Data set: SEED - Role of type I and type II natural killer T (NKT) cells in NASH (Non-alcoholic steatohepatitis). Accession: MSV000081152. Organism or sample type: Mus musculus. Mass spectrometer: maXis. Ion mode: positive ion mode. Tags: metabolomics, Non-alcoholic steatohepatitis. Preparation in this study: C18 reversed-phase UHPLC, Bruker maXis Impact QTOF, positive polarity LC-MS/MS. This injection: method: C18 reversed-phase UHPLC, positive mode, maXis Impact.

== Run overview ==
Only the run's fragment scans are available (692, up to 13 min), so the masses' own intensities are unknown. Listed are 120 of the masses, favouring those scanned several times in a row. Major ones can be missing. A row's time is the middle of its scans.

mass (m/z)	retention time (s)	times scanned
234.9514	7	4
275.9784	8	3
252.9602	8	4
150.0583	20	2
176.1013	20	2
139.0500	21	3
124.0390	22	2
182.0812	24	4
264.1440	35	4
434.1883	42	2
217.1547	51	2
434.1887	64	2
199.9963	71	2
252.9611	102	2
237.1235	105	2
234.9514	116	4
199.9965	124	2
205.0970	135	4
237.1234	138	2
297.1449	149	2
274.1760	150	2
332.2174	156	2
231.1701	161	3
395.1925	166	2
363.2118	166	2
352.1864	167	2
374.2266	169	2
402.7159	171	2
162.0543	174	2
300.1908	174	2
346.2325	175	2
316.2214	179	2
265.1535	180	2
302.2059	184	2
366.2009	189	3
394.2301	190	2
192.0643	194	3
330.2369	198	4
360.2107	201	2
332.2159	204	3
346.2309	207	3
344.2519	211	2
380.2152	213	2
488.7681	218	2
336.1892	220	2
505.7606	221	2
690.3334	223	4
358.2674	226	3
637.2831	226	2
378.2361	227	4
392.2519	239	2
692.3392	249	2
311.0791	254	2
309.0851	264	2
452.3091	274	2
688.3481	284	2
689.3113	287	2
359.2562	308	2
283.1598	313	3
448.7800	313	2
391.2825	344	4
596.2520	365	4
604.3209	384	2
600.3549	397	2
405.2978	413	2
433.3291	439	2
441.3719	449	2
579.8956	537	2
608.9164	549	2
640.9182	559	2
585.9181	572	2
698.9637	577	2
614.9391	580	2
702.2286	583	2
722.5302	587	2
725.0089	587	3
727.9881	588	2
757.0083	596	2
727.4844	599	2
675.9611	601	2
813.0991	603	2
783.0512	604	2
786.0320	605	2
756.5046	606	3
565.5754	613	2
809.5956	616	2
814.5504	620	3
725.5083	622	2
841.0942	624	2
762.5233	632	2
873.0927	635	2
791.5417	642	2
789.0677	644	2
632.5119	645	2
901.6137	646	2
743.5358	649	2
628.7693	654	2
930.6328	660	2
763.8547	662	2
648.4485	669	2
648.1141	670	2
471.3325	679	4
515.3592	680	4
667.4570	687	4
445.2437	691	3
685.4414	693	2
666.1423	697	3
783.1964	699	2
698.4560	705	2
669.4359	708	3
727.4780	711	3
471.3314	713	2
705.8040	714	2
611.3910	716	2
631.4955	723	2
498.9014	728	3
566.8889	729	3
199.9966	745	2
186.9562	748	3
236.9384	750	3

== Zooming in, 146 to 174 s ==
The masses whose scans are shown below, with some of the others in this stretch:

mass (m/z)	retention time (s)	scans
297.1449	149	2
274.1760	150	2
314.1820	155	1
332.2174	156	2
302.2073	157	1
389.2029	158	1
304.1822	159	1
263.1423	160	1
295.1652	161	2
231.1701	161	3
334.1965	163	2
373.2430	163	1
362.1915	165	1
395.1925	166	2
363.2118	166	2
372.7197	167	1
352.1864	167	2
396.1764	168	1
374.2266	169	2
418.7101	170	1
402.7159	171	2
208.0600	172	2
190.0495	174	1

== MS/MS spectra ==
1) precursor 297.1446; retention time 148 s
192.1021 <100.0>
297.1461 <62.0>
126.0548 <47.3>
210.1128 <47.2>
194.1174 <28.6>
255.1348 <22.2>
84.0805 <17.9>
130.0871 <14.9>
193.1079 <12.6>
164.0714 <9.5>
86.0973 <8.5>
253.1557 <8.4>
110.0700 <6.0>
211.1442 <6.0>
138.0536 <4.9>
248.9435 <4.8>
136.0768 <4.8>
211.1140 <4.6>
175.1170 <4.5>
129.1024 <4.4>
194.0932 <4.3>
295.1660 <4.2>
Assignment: Losses from the precursor: C2H2O to 255.1348. Low-mass fragments fit 126.0548 C6H8NO2+, 110.0700 C5H8N3+, 84.0805 C5H10N+. Often a marker: 84.0805 (lysine or pipecolate immonium); isomers are possible.

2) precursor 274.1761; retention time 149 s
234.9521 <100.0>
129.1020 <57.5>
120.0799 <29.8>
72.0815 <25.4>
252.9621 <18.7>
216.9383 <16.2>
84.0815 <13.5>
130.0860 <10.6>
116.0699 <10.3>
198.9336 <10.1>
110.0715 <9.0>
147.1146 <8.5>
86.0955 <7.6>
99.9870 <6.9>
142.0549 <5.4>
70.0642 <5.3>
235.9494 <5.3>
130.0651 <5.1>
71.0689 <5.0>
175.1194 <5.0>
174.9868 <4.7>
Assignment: Low-mass fragments fit 130.0860 C6H12NO2+, 129.1020 C6H13N2O+, 120.0799 C8H10N+, 116.0699 C5H10NO2+, 86.0955 C5H12N+, 70.0642 C4H8N+. Often a marker: 120.0799 (phenylalanine immonium); isomers are possible.

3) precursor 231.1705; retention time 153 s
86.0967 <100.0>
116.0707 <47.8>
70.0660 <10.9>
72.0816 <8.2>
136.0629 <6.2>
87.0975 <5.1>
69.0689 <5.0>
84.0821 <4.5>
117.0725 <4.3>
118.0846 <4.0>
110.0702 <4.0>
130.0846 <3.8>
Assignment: C11H23N2O3+; most likely C11H22N2O3 as [M+H]+. No structure assigned. Class: Carboxylic acids and derivatives. This scan alone may not settle the call.
Assigned peaks: 69.0689 = C5H9+ loss of C6H14N2O3; 86.0967 = C5H12N+ loss of C6H11NO3; 116.0707 = C5H10NO2+ loss of C6H13NO

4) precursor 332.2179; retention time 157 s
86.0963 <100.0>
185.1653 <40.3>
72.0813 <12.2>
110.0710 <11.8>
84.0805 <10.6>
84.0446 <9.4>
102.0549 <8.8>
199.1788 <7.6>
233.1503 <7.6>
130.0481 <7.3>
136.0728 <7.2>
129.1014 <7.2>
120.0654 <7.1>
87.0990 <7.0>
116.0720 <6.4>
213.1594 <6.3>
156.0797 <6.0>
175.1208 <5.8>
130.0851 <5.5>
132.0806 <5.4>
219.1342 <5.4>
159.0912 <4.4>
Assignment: C15H30N3O5+; most likely C15H29N3O5 as [M+H]+. No structure assigned.
Assigned peaks: 72.0813 = C4H10N+; 84.0446 = C4H6NO+; 84.0805 = C5H10N+; 86.0963 = C5H12N+; 102.0549 = C4H8NO2+; 110.0710 = C5H8N3+; 120.0654 = C4H10NO3+; 129.1014 = C6H13N2O+; 130.0851 = C6H12NO2+; 132.0806 = C9H10N+; 156.0797 = C11H10N+; 159.0912 = C10H11N2+; 199.1788 = C11H23N2O+ loss of C4H7NO4; 213.1594 = C11H21N2O2+ loss of C4H9NO3

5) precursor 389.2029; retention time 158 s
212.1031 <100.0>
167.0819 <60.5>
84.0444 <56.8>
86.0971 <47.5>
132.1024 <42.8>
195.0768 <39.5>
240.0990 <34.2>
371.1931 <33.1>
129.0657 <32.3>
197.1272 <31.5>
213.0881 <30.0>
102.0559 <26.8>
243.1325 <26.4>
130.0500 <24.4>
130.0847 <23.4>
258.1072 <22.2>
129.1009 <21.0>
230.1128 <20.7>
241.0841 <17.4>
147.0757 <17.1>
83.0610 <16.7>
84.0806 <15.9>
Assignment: Tentatively Glu-Gln-Leu, CC(C)CC(NC(=O)C(CCC(N)=O)NC(=O)C(N)CCC(=O)O)C(=O)O or a related isomer (C16H28N4O7, [M+H]+).
Assigned peaks: 84.0444 = C4H6NO+; 84.0806 = C5H10N+; 129.0657 = C5H9N2O2+; 129.1009 = C6H13N2O+; 130.0500 = C5H8NO3+; 130.0847 = C6H12NO2+; 147.0757 = C5H11N2O3+; 197.1272 = C10H17N2O2+ loss of C6H12N2O5; 213.0881 = C12H11N3O+•; 230.1128 = C9H16N3O4+ loss of C7H13NO3; 243.1325 = C11H19N2O4+ loss of C5H10N2O3; 258.1072 = C10H16N3O5+ loss of C6H13NO2
Ranked candidates for C16H28N4O7 [M+H]+: Glu-Gln-Leu, CC(C)CC(NC(=O)C(CCC(N)=O)NC(=O)C(N)CCC(=O)O)C(=O)O (19%); Gln-Glu-Ile, CCC(C)C(NC(=O)C(CCC(=O)O)NC(=O)C(N)CCC(N)=O)C(=O)O (6%); Gln-Glu-Leu, CC(C)CC(NC(=O)C(CCC(=O)O)NC(=O)C(N)CCC(N)=O)C(=O)O (5%); Glu-Gln-Ile, CCC(C)C(NC(=O)C(CCC(N)=O)NC(=O)C(N)CCC(=O)O)C(=O)O (4%); other (66%)

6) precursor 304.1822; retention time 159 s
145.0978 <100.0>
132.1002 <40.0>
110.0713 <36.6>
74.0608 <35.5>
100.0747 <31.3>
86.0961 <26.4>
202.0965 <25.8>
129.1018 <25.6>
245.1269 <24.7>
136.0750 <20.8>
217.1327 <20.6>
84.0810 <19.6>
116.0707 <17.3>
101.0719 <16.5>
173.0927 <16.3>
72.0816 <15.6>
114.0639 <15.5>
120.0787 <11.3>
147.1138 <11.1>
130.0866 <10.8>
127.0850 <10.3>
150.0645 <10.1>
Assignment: Low-mass fragments fit 86.0961 C5H12N+, 84.0810 C5H10N+. Often a marker: 86.0961 (leucine or isoleucine immonium), 84.0810 (lysine or pipecolate immonium); isomers are possible.

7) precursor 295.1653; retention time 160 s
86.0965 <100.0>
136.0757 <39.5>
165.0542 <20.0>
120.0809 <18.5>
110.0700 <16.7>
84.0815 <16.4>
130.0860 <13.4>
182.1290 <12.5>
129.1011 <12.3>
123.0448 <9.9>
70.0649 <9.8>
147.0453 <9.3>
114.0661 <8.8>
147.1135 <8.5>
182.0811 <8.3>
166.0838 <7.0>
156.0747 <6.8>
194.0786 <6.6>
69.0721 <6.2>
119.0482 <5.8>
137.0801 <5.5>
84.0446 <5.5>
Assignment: Tentatively H-Leu-Tyr-OH, CC(C)CC(N)C(=O)NC(Cc1ccc(O)cc1)C(=O)O or a related isomer (C15H22N2O4, [M+H]+). Class: Carboxylic acids and derivatives.
Assigned peaks: 70.0649 = C4H8N+; 84.0446 = C4H6NO+; 86.0965 = C5H12N+; 119.0482 = C8H7O+ loss of C7H16N2O3; 120.0809 = C8H10N+ loss of C7H13NO4; 129.1011 = C6H13N2O+ loss of C9H10O3; 130.0860 = C6H12NO2+ loss of C9H11NO2; 136.0757 = C8H10NO+ loss of C7H13NO3; 165.0542 = C9H9O3+ loss of C6H14N2O; 182.0811 = C9H12NO3+ loss of C6H11NO

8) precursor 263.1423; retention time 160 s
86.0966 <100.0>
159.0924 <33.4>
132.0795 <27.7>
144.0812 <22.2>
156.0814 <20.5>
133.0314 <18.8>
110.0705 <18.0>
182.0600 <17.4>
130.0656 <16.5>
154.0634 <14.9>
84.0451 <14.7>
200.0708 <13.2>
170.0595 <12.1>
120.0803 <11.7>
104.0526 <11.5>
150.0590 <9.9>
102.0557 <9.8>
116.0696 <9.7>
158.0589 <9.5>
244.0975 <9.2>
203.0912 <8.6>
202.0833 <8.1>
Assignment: Ion formula probably C11H23N2O3S+. This scan alone may not settle the call.

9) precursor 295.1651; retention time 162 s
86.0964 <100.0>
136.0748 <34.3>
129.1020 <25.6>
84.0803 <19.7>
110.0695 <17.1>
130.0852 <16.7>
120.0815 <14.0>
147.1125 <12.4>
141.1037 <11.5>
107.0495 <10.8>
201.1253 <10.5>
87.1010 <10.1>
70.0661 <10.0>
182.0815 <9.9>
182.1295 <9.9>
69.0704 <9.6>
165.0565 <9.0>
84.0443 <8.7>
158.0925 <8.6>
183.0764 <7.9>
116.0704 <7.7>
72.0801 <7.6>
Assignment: Ion formula probably C15H23N2O4+. Class: Carboxylic acids and derivatives.
Assigned peaks: 69.0704 = C5H9+; 72.0801 = C4H10N+; 84.0443 = C4H6NO+; 84.0803 = C5H10N+; 86.0964 = C5H12N+; 107.0495 = C7H7O+ loss of C8H16N2O3; 116.0704 = C5H10NO2+ loss of C10H13NO2; 129.1020 = C6H13N2O+ loss of C9H10O3; 130.0852 = C6H12NO2+ loss of C9H11NO2; 136.0748 = C8H10NO+ loss of C7H13NO3; 147.1125 = C6H15N2O2+ loss of C9H8O2; 183.0764 = C8H11N2O3+ loss of C7H12O; 201.1253 = C14H17O+ loss of CH6N2O3
Ranked candidates for C15H22N2O4 [M+H]+: H-Leu-Tyr-OH, CC(C)CC(N)C(=O)NC(Cc1ccc(O)cc1)C(=O)O (16%); other (84%)

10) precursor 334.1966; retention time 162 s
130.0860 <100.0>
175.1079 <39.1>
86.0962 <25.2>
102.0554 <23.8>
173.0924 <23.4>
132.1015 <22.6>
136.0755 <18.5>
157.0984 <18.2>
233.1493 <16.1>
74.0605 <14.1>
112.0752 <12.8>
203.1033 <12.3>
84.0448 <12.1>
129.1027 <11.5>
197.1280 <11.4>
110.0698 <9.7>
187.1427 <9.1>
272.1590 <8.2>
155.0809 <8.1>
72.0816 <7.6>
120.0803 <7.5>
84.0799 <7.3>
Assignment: Low-mass fragments fit 155.0809 C7H11N2O2+, 132.1015 C6H14NO2+, 130.0860 C6H12NO2+, 120.0803 C8H10N+, 110.0698 C5H8N3+, 102.0554 C4H8NO2+, 86.0962 C5H12N+, 84.0799 C5H10N+, 84.0448 C4H6NO+, 74.0605 C3H8NO+. Often a marker: 86.0962 (leucine or isoleucine immonium); isomers are possible.

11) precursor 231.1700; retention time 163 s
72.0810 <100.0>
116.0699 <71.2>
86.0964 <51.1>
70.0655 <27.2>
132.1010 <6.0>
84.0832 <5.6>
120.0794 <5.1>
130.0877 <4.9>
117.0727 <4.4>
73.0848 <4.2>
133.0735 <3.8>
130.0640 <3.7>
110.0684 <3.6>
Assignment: C11H23N2O3+; most likely C11H22N2O3 as [M+H]+. No structure assigned. Class: Carboxylic acids and derivatives.
Assigned peaks: 70.0655 = C4H8N+ loss of C7H15NO3; 72.0810 = C4H10N+ loss of C7H13NO3; 86.0964 = C5H12N+ loss of C6H11NO3; 116.0699 = C5H10NO2+ loss of C6H13NO; 120.0794 = C8H10N+; 132.1010 = C6H14NO2+ loss of C5H9NO

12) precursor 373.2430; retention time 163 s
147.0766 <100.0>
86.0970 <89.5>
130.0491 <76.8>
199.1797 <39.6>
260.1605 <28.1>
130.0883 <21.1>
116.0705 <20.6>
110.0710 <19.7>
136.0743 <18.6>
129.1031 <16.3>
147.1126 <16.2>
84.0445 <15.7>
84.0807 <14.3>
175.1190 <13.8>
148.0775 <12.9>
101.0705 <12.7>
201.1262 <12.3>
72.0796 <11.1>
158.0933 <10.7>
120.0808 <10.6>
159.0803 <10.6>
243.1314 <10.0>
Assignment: C17H33N4O5+; most likely C17H32N4O5 as [M+H]+. No structure assigned.
Assigned peaks: 72.0796 = C4H10N+; 84.0445 = C4H6NO+; 84.0807 = C5H10N+; 101.0705 = C4H9N2O+; 110.0710 = C5H8N3+; 116.0705 = C5H10NO2+; 120.0808 = C8H10N+; 130.0491 = C5H8NO3+; 136.0743 = C8H10NO+; 147.0766 = C5H11N2O3+; 147.1126 = C6H15N2O2+; 159.0803 = C11H11O+; 175.1190 = C6H15N4O2+ loss of C11H18O3; 199.1797 = C11H23N2O+ loss of C6H10N2O4; 201.1262 = C14H17O+; 243.1314 = C11H19N2O4+ loss of C6H14N2O

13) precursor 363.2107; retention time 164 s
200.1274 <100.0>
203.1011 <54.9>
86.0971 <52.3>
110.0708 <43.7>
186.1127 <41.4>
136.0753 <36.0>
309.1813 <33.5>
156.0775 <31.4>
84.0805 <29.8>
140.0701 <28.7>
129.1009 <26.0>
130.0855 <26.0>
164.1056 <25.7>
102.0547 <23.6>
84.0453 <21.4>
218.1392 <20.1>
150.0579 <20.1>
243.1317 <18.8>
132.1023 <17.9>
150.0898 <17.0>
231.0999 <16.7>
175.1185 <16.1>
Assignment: Ion formula probably C16H31N2O7+. This scan alone may not settle the call.
Assigned peaks: 84.0805 = C5H10N+; 102.0547 = C4H8NO2+; 129.1009 = C6H13N2O+; 130.0855 = C6H12NO2+; 136.0753 = C8H10NO+; 140.0701 = C7H10NO2+; 150.0898 = C9H12NO+; 164.1056 = C10H14NO+; 200.1274 = C10H18NO3+ loss of C6H13NO4; 203.1011 = C8H15N2O4+ loss of C8H16O3; 218.1392 = C13H18N2O+•; 231.0999 = C14H15O3+; 243.1317 = C11H19N2O4+ loss of C5H12O3
Ranked candidates for C16H30N2O7 [M+H]+: CC(C)C(NC(=O)C(NCC1(O)OCCC(O)C1O)C(C)C)C(=O)O (in silico) (11%); other (89%)

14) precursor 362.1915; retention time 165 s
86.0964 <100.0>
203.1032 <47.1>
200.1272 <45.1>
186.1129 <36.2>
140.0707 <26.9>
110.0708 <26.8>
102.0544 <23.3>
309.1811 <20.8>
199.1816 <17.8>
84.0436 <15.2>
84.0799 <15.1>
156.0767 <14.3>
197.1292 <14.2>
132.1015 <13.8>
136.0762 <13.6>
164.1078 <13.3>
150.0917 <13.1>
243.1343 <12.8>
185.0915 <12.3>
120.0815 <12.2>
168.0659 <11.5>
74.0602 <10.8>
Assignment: C15H28N3O7+; most likely C15H27N3O7 as [M+H]+. No structure assigned.
Assigned peaks: 74.0602 = C3H8NO+; 84.0436 = C4H6NO+; 84.0799 = C5H10N+; 86.0964 = C5H12N+; 102.0544 = C4H8NO2+; 110.0708 = C5H8N3+; 132.1015 = C6H14NO2+; 140.0707 = C7H10NO2+; 156.0767 = C6H10N3O2+; 185.0915 = C8H13N2O3+ loss of C7H15NO4; 200.1272 = C10H18NO3+ loss of C5H10N2O4; 243.1343 = C14H17N3O+•

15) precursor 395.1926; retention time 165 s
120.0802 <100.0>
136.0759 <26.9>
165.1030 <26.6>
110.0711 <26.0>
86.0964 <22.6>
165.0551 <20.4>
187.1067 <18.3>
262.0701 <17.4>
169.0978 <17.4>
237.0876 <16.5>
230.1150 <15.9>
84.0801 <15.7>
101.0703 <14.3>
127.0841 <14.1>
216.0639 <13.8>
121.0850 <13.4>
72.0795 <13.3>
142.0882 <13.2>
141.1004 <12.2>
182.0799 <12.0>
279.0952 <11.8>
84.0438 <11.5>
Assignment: Low-mass fragments fit 136.0759 C8H10NO+, 120.0802 C8H10N+, 101.0703 C4H9N2O+, 86.0964 C5H12N+, 84.0801 C5H10N+, 84.0438 C4H6NO+, 72.0795 C4H10N+. Often a marker: 136.0759 (tyrosine immonium), 120.0802 (phenylalanine immonium), 86.0964 (leucine or isoleucine immonium); isomers are possible.

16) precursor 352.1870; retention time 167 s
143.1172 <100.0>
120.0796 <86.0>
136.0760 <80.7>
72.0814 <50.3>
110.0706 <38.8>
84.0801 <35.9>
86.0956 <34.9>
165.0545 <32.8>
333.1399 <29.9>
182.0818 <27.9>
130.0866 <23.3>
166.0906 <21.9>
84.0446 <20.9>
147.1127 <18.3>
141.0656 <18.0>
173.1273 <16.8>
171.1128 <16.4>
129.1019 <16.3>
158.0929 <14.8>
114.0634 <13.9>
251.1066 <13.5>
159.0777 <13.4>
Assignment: Ion formula probably C17H26N3O5+.
Assigned peaks: 72.0814 = C4H10N+; 84.0446 = C4H6NO+; 84.0801 = C5H10N+; 86.0956 = C5H12N+; 110.0706 = C5H8N3+; 120.0796 = C8H10N+; 129.1019 = C6H13N2O+; 136.0760 = C8H10NO+; 141.0656 = C6H9N2O2+; 143.1172 = C7H15N2O+; 147.1127 = C6H15N2O2+; 159.0777 = C9H9N3+•; 165.0545 = C9H9O3+ loss of C8H17N3O2; 171.1128 = C8H15N2O2+ loss of C9H11NO3; 173.1273 = C8H17N2O2+ loss of C9H9NO3; 182.0818 = C12H10N2+•
Ranked candidates for C17H25N3O5 [M+H]+: Gly-Leu-Tyr, CC(C)CC(NC(=O)CN)C(=O)NC(Cc1ccc(O)cc1)C(=O)O (15%); Val-Ala-Tyr, CC(NC(=O)C(N)C(C)C)C(=O)NC(Cc1ccc(O)cc1)C(=O)O (4%); other (81%)

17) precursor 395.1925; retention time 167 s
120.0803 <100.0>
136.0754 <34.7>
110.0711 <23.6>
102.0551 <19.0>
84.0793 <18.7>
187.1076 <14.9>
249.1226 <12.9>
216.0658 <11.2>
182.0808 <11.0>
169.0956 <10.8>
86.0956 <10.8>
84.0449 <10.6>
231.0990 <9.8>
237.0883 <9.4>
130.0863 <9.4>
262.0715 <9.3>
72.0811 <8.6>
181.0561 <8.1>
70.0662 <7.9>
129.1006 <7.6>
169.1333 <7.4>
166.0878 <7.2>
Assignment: Low-mass fragments fit 169.1333 C9H17N2O+, 136.0754 C8H10NO+, 130.0863 C6H12NO2+, 120.0803 C8H10N+, 102.0551 C4H8NO2+, 86.0956 C5H12N+, 84.0449 C4H6NO+, 72.0811 C4H10N+. Often a marker: 136.0754 (tyrosine immonium), 120.0803 (phenylalanine immonium); isomers are possible.

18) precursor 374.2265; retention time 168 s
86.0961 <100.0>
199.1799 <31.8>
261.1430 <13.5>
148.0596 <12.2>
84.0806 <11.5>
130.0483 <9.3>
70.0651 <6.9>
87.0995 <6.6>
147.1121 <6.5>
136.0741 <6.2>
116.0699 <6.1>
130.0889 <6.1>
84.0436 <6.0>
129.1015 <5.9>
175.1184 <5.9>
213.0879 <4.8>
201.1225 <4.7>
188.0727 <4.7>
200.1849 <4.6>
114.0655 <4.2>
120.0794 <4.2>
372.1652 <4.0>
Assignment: Tentatively Leu-Ile-Glu, CCC(C)C(NC(=O)C(N)CC(C)C)C(=O)NC(CCC(=O)O)C(=O)O or a related isomer (C17H31N3O6, [M+H]+).
Assigned peaks: 70.0651 = C4H8N+; 84.0436 = C4H6NO+; 84.0806 = C5H10N+; 86.0961 = C5H12N+; 114.0655 = C4H8N3O+; 116.0699 = C5H10NO2+; 120.0794 = C8H10N+; 129.1015 = C6H13N2O+; 130.0483 = C5H8NO3+; 136.0741 = C8H10NO+; 147.1121 = C6H15N2O2+; 148.0596 = C5H10NO4+; 199.1799 = C11H23N2O+ loss of C6H9NO5; 201.1225 = C9H17N2O3+ loss of C8H15NO3; 261.1430 = C11H21N2O5+ loss of C6H11NO

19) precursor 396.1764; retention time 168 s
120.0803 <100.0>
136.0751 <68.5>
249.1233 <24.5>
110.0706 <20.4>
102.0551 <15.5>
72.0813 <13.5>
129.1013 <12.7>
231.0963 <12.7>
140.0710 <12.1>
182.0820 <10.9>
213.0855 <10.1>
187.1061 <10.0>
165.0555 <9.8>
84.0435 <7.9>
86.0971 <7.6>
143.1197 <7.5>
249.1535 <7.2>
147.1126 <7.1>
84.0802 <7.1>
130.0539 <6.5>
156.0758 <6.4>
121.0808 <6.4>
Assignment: Ion formula probably C18H26N3O7+.
Assigned peaks: 72.0813 = C4H10N+; 84.0435 = C4H6NO+; 84.0802 = C5H10N+; 102.0551 = C4H8NO2+; 110.0706 = C5H8N3+; 120.0803 = C8H10N+; 129.1013 = C6H13N2O+; 136.0751 = C8H10NO+; 147.1126 = C6H15N2O2+; 156.0758 = C6H10N3O2+; 182.0820 = C12H10N2+•; 187.1061 = C8H15N2O3+; 213.0855 = C9H13N2O4+ loss of C9H13NO3; 231.0963 = C9H15N2O5+ loss of C9H11NO2; 249.1233 = C13H17N2O3+ loss of C5H9NO4

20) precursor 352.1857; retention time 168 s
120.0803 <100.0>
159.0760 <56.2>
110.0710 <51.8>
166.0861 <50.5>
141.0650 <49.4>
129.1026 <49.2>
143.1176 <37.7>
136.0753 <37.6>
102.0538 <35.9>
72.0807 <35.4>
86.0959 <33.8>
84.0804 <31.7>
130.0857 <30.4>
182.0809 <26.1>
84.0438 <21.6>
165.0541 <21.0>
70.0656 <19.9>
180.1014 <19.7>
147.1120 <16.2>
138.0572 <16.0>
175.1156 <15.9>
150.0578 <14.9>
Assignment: Ion formula probably C17H26N3O5+. This scan alone may not settle the call.
Assigned peaks: 70.0656 = C4H8N+; 72.0807 = C4H10N+; 84.0438 = C4H6NO+; 84.0804 = C5H10N+; 86.0959 = C5H12N+; 102.0538 = C4H8NO2+; 110.0710 = C5H8N3+; 120.0803 = C8H10N+; 129.1026 = C6H13N2O+; 130.0857 = C6H12NO2+; 136.0753 = C8H10NO+; 141.0650 = C6H9N2O2+; 143.1176 = C7H15N2O+; 147.1120 = C6H15N2O2+; 159.0760 = C6H11N2O3+ loss of C11H15NO2; 165.0541 = C9H9O3+ loss of C8H17N3O2; 166.0861 = C9H12NO2+ loss of C8H14N2O3; 180.1014 = C10H14NO2+ loss of C7H12N2O3; 182.0809 = C9H12NO3+ loss of C8H14N2O2

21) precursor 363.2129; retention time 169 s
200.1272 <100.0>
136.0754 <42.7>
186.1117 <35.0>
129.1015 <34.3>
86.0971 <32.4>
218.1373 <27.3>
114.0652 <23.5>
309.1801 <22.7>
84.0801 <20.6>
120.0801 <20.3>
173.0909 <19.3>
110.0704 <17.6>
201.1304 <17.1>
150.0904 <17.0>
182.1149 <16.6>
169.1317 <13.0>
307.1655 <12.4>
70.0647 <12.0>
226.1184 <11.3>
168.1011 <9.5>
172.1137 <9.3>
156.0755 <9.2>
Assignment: Losses from the precursor: 3 H2O to 309.1801. Low-mass fragments fit 173.0909 C7H13N2O3+, 156.0755 C6H10N3O2+, 136.0754 C8H10NO+, 120.0801 C8H10N+, 114.0652 C4H8N3O+, 110.0704 C5H8N3+, 84.0801 C5H10N+, 70.0647 C4H8N+. Often a marker: 136.0754 (tyrosine immonium), 120.0801 (phenylalanine immonium), 110.0704 (histidine immonium); isomers are possible.

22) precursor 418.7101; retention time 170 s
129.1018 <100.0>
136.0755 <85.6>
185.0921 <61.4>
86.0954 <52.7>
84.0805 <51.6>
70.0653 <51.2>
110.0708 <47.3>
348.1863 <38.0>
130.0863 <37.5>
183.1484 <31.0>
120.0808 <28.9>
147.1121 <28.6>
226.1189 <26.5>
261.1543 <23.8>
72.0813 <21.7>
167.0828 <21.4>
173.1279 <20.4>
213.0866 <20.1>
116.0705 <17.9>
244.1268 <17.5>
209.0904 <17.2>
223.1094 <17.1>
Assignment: Low-mass fragments fit 147.1121 C6H15N2O2+, 136.0755 C8H10NO+, 130.0863 C6H12NO2+, 129.1018 C6H13N2O+, 120.0808 C8H10N+, 116.0705 C5H10NO2+, 86.0954 C5H12N+, 84.0805 C5H10N+, 72.0813 C4H10N+, 70.0653 C4H8N+. Often a marker: 136.0755 (tyrosine immonium), 120.0808 (phenylalanine immonium), 86.0954 (leucine or isoleucine immonium); isomers are possible.

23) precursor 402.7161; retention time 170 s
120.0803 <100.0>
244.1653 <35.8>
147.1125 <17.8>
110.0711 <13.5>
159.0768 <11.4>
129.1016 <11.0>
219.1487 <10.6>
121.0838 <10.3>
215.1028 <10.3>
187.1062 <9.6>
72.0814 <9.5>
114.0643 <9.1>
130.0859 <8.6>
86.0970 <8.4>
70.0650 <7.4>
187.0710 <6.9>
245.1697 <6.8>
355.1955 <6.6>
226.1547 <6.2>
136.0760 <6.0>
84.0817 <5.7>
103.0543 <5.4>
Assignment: Low-mass fragments fit 130.0859 C6H12NO2+, 120.0803 C8H10N+, 103.0543 C8H7+, 86.0970 C5H12N+, 72.0814 C4H10N+, 70.0650 C4H8N+. Often a marker: 120.0803 (phenylalanine immonium); isomers are possible.

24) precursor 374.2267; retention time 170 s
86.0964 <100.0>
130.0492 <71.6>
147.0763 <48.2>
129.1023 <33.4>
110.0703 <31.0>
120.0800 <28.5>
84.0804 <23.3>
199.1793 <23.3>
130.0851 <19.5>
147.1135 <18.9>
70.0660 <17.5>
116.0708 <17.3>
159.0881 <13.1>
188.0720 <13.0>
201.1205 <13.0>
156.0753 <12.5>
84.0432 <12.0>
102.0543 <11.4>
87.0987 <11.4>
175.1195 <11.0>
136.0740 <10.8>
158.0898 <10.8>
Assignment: Tentatively Leu-Ile-Glu, CCC(C)C(NC(=O)C(N)CC(C)C)C(=O)NC(CCC(=O)O)C(=O)O or a related isomer (C17H31N3O6, [M+H]+).
Assigned peaks: 84.0432 = C4H6NO+; 84.0804 = C5H10N+; 86.0964 = C5H12N+; 102.0543 = C4H8NO2+; 110.0703 = C5H8N3+; 116.0708 = C5H10NO2+; 120.0800 = C8H10N+; 129.1023 = C6H13N2O+; 130.0492 = C5H8NO3+; 130.0851 = C6H12NO2+; 136.0740 = C8H10NO+; 147.0763 = C5H11N2O3+; 156.0753 = C6H10N3O2+; 199.1793 = C11H23N2O+ loss of C6H9NO5

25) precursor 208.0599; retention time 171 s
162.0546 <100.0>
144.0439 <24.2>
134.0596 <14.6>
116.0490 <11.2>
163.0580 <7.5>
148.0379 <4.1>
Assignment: C10H10NO4+; most likely C10H9NO4 as [M+H]+. No structure assigned. Class: Indoles and derivatives.
Assigned peaks: 116.0490 = C8H6N+ loss of C2H4O4; 134.0596 = C8H8NO+ loss of C2H2O3; 144.0439 = C9H6NO+ loss of CH2O2 + H2O; 148.0379 = C8H6NO2+ loss of C2H4O2; 162.0546 = C9H8NO2+ loss of CH2O2
Ranked candidates for C10H9NO4 [M+H]+: 2-(7-hydroxy-2-oxo-1,3-dihydroindol-3-yl)acetic acid, O=C(O)CC1C(=O)Nc2c(O)cccc21 (14%); 2-(6-hydroxy-2-oxo-1,3-dihydroindol-3-yl)acetic acid, O=C(O)CC1C(=O)Nc2cc(O)ccc21 (5%); 2-(5-hydroxy-2-oxo-1,3-dihydroindol-3-yl)acetic acid, O=C(O)CC1C(=O)Nc2ccc(O)cc21 (in silico) (3%); other (78%)

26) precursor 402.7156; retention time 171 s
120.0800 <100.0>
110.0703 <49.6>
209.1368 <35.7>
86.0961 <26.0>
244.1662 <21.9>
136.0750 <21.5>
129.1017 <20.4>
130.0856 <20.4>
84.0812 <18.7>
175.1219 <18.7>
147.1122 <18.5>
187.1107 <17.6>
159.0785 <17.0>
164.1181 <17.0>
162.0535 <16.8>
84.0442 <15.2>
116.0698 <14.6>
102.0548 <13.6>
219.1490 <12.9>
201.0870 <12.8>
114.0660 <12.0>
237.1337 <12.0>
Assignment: Low-mass fragments fit 147.1122 C6H15N2O2+, 120.0800 C8H10N+, 116.0698 C5H10NO2+, 110.0703 C5H8N3+, 102.0548 C4H8NO2+, 86.0961 C5H12N+, 84.0812 C5H10N+, 84.0442 C4H6NO+. Often a marker: 120.0800 (phenylalanine immonium), 110.0703 (histidine immonium), 86.0961 (leucine or isoleucine immonium); isomers are possible.

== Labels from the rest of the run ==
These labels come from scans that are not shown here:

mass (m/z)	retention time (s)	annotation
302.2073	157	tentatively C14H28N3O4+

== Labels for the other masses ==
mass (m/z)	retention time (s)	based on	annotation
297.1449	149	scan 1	unknown
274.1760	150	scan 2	unknown
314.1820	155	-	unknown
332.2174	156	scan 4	probably C15H29N3O5 [M+H]+
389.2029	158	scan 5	tentatively Glu-Gln-Leu or an isomer, C16H28N4O7 [M+H]+
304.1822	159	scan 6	unknown
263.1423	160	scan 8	tentatively C11H23N2O3S+
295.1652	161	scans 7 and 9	tentatively H-Leu-Tyr-OH or an isomer, C15H22N2O4 [M+H]+
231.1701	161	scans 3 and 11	probably C11H22N2O3 [M+H]+
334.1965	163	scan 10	unknown
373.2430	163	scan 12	probably C17H32N4O5 [M+H]+
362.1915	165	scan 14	probably C15H27N3O7 [M+H]+
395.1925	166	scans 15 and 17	unknown
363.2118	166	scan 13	tentatively C16H31N2O7+
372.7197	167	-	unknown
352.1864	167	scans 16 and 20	tentatively C17H26N3O5+
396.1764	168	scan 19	tentatively C18H26N3O7+
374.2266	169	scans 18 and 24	tentatively Leu-Ile-Glu or an isomer, C17H31N3O6 [M+H]+
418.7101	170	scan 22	unknown
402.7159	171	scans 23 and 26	unknown
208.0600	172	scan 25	probably C10H9NO4 [M+H]+
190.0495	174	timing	probably [M+H-H2O]+ of the molecule that gives 208.0600 (C10H9NO4)

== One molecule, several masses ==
- At 172 s, 2 masses probably come from one molecule, C10H9NO4: 208.0600 [M+H]+ and 190.0495 [M+H-H2O]+.